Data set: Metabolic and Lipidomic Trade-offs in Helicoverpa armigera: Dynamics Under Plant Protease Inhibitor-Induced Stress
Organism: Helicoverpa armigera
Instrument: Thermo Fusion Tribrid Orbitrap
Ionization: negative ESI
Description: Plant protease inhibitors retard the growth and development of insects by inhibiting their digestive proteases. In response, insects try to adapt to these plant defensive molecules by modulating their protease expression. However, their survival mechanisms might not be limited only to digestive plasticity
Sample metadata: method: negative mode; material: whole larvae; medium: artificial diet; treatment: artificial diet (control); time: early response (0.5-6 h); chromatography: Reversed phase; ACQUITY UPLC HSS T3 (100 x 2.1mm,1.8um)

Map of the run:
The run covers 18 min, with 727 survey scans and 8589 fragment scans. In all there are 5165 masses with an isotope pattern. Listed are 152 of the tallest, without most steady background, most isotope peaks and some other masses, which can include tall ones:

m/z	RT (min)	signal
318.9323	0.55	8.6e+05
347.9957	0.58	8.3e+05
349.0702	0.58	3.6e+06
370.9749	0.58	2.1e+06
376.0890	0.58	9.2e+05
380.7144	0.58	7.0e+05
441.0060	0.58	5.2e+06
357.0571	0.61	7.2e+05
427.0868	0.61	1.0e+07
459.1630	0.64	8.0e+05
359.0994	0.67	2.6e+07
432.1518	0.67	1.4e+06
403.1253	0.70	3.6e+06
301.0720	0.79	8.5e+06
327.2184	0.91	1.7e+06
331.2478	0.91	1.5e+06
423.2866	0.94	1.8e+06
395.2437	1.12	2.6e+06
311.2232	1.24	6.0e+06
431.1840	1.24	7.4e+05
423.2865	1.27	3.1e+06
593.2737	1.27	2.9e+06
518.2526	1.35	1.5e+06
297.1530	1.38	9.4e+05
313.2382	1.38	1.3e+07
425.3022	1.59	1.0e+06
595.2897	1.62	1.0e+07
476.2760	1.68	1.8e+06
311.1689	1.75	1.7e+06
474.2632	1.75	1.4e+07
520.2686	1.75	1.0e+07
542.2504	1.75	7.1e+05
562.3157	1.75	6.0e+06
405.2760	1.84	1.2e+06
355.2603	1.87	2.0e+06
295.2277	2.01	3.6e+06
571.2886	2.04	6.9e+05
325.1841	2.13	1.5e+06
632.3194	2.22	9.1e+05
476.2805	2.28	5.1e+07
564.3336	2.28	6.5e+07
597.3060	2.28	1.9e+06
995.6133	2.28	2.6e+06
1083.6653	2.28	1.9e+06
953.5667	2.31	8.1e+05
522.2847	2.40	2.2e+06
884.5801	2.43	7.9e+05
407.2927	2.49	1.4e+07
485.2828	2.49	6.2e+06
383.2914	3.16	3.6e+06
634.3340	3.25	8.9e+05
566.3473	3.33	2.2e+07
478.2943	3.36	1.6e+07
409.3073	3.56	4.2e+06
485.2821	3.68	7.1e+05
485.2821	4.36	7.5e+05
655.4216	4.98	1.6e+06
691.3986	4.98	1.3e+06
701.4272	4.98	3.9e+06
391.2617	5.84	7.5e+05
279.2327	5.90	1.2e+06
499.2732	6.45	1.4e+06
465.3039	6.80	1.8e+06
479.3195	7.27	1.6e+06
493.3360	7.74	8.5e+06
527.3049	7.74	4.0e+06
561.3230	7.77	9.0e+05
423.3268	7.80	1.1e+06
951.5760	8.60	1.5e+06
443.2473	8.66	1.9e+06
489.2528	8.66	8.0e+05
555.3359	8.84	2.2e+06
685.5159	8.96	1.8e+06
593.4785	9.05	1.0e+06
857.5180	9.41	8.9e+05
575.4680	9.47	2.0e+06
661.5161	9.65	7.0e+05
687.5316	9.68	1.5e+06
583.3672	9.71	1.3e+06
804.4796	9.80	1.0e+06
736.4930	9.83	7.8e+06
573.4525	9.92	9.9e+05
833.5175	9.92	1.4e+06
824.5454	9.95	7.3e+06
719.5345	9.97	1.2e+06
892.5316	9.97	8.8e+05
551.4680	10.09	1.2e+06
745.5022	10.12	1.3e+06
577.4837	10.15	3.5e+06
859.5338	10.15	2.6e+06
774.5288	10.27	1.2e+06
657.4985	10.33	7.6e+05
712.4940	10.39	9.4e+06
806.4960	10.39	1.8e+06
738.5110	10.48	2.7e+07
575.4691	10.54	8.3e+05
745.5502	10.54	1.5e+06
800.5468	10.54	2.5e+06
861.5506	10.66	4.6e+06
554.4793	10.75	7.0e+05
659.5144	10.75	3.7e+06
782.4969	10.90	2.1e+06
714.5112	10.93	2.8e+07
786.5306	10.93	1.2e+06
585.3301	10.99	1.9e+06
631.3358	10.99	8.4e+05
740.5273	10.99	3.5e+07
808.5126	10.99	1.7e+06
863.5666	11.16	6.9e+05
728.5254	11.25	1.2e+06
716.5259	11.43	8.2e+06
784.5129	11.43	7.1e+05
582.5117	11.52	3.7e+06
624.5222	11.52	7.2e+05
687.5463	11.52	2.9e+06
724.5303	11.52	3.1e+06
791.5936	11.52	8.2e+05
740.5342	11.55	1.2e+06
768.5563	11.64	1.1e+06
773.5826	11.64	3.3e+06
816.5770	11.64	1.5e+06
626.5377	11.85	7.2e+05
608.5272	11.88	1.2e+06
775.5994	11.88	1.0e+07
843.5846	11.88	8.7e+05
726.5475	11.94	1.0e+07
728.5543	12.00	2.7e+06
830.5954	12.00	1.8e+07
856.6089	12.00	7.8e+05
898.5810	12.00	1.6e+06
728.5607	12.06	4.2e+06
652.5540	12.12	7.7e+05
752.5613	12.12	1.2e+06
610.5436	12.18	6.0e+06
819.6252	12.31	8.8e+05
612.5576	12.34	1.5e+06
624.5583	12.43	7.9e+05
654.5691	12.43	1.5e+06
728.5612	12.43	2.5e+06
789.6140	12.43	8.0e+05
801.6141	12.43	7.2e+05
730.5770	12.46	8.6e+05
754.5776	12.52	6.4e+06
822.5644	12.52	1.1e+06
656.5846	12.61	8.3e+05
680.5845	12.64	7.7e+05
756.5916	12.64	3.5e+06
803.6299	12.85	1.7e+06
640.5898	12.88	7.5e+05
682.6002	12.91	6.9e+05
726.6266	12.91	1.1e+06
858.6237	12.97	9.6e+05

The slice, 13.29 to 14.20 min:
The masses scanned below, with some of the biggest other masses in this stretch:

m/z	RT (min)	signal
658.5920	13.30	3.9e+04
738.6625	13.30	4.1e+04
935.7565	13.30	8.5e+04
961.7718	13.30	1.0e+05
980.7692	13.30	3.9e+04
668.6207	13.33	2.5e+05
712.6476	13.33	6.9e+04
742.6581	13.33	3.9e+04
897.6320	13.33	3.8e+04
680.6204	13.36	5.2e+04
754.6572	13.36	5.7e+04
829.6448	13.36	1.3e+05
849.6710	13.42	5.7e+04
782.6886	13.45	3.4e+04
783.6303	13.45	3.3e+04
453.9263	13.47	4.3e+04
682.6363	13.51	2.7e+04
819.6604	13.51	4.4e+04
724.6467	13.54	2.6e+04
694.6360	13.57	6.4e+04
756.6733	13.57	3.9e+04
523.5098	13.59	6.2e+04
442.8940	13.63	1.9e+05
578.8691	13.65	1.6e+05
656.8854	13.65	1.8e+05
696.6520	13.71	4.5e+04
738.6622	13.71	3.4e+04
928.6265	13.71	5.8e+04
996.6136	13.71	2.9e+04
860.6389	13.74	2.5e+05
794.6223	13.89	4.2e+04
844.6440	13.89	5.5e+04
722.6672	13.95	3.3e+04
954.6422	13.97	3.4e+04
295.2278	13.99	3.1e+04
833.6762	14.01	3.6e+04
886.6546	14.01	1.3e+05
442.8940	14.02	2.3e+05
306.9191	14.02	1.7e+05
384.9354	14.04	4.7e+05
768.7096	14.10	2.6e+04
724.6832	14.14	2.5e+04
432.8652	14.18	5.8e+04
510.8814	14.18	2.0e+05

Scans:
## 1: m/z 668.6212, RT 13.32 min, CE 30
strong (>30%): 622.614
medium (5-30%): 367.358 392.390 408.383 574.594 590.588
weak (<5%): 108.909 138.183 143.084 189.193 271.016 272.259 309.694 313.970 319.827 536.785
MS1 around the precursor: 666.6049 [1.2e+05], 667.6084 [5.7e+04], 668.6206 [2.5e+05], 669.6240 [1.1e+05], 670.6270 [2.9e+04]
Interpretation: Composition C41H82NO5-; not identified further.
Fragment ions: 622.614 C40H80NO3-; 590.588 C39H76NO2-; 574.594 C39H76NO-; 408.383 C26H50NO2-; 392.390 C26H50NO-; 367.358 C24H47O2-

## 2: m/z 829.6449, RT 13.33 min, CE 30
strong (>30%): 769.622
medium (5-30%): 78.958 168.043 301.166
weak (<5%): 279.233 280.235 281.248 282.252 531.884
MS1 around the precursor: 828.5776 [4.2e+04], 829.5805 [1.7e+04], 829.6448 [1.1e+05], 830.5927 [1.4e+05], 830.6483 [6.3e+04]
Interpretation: Lipid: SM 40:2;O2 (C45H89N2O6P, [M+HCOO]-).
Fragment ions: 769.622 C44H86N2O6P-; 281.248 C18H33O2-; 279.233 C18H31O2-; 168.043 C4H11NO4P-; 78.958 O3P-

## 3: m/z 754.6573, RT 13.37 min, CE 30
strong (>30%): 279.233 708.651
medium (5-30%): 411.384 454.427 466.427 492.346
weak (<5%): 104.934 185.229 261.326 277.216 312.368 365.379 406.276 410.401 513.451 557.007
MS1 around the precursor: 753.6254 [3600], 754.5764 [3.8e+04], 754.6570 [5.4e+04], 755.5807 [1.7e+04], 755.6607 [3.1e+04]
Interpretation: Composition C45H88NO7-; not identified further.
Fragment ions: 708.651 C44H86NO5-; 466.427 C29H56NO3-; 454.427 C28H56NO3-; 411.384 C26H51O3-; 279.233 C18H31O2-

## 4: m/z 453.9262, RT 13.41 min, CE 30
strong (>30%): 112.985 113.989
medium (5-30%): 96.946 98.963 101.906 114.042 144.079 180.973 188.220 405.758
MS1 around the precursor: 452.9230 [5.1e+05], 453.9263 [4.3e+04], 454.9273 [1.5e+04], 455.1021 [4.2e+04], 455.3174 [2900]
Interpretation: Likely inorganic or metal-containing ion.

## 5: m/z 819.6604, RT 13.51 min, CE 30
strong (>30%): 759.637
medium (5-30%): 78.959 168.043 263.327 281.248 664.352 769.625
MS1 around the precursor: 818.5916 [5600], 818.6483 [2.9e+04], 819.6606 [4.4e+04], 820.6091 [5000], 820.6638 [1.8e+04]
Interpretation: Fragments are those of a sphingomyelin. Mass fits SM 39:0;O2, C44H91N2O6P, as [M+HCOO]-.
Fragment ions: 769.625 C44H86N2O6P-; 759.637 C43H88N2O6P-; 281.248 C18H33O2-; 168.043 C4H11NO4P-; 78.959 O3P-

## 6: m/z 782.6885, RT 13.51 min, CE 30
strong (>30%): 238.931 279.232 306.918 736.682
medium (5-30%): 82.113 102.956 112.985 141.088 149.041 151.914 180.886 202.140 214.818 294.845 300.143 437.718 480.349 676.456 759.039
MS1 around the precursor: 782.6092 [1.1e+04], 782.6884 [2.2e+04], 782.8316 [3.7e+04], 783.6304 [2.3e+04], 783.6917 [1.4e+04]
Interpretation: Composition C47H92NO7-; not identified further. Much of the strong signal is not assigned to this ion. The spectrum may be mixed.

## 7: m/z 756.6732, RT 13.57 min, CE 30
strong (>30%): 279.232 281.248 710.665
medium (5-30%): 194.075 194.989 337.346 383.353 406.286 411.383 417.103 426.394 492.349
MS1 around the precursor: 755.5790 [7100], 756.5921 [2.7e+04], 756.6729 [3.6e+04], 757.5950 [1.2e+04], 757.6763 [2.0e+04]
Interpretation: Composition C45H90NO7-; not identified further.
Fragment ions: 710.665 C44H88NO5-; 426.394 C26H52NO3-; 411.383 C26H51O3-; 383.353 C24H47O3-; 337.346 C23H45O-; 281.248 C18H33O2-; 279.232 C18H31O2-

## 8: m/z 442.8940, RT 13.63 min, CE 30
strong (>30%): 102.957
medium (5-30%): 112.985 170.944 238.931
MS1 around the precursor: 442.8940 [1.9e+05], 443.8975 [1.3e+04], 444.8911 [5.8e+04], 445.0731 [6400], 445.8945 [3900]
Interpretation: Likely inorganic or metal-containing ion.

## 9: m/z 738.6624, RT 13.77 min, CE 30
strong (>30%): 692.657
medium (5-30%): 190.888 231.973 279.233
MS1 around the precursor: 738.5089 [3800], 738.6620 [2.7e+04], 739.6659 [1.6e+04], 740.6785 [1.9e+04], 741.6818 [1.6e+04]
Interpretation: Composition C45H88NO6-; not identified further.
Fragment ions: 692.657 C44H86NO4-; 279.233 C18H31O2-

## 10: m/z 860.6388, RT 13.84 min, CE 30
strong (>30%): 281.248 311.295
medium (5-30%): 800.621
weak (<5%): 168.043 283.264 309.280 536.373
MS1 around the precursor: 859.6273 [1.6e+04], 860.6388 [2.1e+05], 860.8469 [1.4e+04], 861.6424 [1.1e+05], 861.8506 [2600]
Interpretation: The fragments point to phosphatidylcholine: PC 18:1_20:0, C46H90NO8P, [M+HCOO]-.
Fragment ions: 536.373 C27H55NO7P-; 311.295 C20H39O2-; 281.248 C18H33O2-

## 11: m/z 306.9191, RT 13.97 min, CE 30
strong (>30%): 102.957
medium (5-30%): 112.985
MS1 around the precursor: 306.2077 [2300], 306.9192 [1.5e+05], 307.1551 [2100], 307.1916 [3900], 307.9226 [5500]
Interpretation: Likely inorganic or metal-containing ion.

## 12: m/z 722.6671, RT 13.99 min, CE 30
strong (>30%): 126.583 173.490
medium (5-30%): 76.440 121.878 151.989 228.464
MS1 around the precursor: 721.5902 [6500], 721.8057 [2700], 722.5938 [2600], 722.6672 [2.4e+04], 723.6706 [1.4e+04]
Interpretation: Best ion formula, uncertain: C45H88NO5-. This scan alone may not settle the call. Much of the strong signal is not assigned to this ion.

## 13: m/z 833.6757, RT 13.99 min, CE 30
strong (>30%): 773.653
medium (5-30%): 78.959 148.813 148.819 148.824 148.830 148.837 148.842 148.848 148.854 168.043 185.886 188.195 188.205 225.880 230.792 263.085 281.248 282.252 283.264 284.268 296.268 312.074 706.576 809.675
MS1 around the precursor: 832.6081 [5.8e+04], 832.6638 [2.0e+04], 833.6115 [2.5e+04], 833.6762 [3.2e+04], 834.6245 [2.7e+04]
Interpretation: [M+HCOO]- of SM 40:0;O2, C45H93N2O6P (rule-based lipid annotation). Only the total of carbons and double bonds is known.
Fragment ions: 773.653 C44H90N2O6P-; 706.576 C39H81NO7P-; 283.264 C18H35O2-; 281.248 C18H33O2-; 168.043 C4H11NO4P-; 78.959 O3P-

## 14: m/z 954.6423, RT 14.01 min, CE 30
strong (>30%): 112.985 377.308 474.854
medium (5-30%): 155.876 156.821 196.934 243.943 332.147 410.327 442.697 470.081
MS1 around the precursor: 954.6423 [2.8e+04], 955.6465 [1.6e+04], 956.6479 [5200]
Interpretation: Best ion formula, uncertain: C50H94NNaO12P-. Another ion of the same compound would help confirm this.

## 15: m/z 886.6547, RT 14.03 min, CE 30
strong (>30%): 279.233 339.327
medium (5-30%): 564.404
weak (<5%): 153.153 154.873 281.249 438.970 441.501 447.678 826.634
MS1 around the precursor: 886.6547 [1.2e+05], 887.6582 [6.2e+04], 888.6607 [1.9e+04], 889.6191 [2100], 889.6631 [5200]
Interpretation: [M+HCOO]- of PC 18:2_22:0, C48H92NO8P (rule-based lipid annotation).
Fragment ions: 826.634 C47H89NO8P-; 564.404 C29H59NO7P-; 339.327 C22H43O2-; 279.233 C18H31O2-

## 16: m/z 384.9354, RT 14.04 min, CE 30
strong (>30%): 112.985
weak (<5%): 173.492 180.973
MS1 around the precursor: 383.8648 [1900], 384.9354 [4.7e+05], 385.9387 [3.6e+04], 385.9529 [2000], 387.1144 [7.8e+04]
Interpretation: Reads as salt cluster ion (C6O6F9Na2-).

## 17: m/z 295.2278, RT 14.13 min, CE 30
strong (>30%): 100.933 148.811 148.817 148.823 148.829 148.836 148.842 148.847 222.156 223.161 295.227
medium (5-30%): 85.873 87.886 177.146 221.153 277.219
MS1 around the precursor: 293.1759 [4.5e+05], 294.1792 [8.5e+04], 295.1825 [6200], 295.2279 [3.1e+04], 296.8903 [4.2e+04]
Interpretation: Best ion formula, uncertain: C18H31O3-. This scan alone may not settle the call. Much of the strong signal is not assigned to this ion.

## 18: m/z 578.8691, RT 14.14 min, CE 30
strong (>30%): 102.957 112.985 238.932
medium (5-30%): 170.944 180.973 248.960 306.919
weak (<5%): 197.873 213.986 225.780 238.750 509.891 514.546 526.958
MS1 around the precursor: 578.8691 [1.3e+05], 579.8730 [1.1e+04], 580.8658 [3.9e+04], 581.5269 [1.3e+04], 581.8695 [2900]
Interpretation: Likely inorganic or metal-containing ion.

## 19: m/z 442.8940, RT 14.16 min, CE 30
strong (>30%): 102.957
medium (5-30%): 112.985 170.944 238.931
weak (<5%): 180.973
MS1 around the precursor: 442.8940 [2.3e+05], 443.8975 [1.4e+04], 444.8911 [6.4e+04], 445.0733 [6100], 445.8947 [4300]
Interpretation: Likely inorganic or metal-containing ion.

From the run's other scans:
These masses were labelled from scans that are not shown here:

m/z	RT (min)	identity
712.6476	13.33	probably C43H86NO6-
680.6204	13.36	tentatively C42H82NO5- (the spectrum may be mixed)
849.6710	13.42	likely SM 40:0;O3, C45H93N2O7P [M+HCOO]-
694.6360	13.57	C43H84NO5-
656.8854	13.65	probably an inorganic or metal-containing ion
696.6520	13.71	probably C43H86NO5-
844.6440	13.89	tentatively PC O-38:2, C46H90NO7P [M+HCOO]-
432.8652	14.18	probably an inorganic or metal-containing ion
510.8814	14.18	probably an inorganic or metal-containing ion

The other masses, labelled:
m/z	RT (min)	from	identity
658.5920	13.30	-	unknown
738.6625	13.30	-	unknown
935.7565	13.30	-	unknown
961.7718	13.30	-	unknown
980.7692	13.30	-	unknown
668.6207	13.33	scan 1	C41H82NO5-
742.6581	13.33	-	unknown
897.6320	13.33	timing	probably [M+HCOO+HCOONa]- of the molecule that gives 829.6448 (SM 40:2;O2)
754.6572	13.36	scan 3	C45H88NO7-
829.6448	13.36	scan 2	SM 40:2;O2, C45H89N2O6P [M+HCOO]-
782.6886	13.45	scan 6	probably C47H92NO7- (the spectrum may be mixed)
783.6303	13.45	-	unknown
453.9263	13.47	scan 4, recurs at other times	probably an inorganic or metal-containing ion (perhaps background, or a peak's tail)
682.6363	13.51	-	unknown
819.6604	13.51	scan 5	SM 39:0;O2, C44H91N2O6P [M+HCOO]-
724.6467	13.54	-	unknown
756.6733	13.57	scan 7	C45H90NO7-
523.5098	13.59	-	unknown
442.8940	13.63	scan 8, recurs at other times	probably an inorganic or metal-containing ion (perhaps background, or a peak's tail)
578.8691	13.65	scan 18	probably an inorganic or metal-containing ion
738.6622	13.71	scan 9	C45H88NO6-
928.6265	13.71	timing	probably [M+HCOO+HCOONa]- of the molecule that gives 860.6389 (PC 18:1_20:0)
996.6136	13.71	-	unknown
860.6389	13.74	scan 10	PC 18:1_20:0, C46H90NO8P [M+HCOO]-
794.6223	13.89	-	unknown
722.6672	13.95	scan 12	tentatively C45H88NO5- (the spectrum may be mixed)
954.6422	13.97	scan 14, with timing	probably [M+HCOO+HCOONa]- of the molecule that gives 886.6546 (PC 18:2_22:0)
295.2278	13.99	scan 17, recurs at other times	tentatively C18H31O3- (the spectrum may be mixed) (perhaps background, or a peak's tail)
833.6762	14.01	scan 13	SM 40:0;O2, C45H93N2O6P [M+HCOO]-
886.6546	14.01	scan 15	PC 18:2_22:0, C48H92NO8P [M+HCOO]-
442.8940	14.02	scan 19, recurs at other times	probably an inorganic or metal-containing ion (perhaps background, or a peak's tail)
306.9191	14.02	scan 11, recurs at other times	probably an inorganic or metal-containing ion (perhaps background, or a peak's tail)
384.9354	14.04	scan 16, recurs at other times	probably a salt cluster ion (perhaps background, or a peak's tail)
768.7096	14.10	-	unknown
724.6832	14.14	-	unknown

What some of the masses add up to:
- At 13.36 min, 2 masses probably come from one molecule, SM 40:2;O2 (C45H89N2O6P): 829.6448 [M+HCOO]- and 897.6320 [M+HCOO+HCOONa]-.
- At 13.74 min, 2 masses probably come from one molecule, PC 18:1_20:0 (C46H90NO8P): 860.6389 [M+HCOO]- and 928.6265 [M+HCOO+HCOONa]-.
- At 14.01 min, 2 masses probably come from one molecule, PC 18:2_22:0 (C48H92NO8P): 886.6546 [M+HCOO]- and 954.6422 [M+HCOO+HCOONa]-.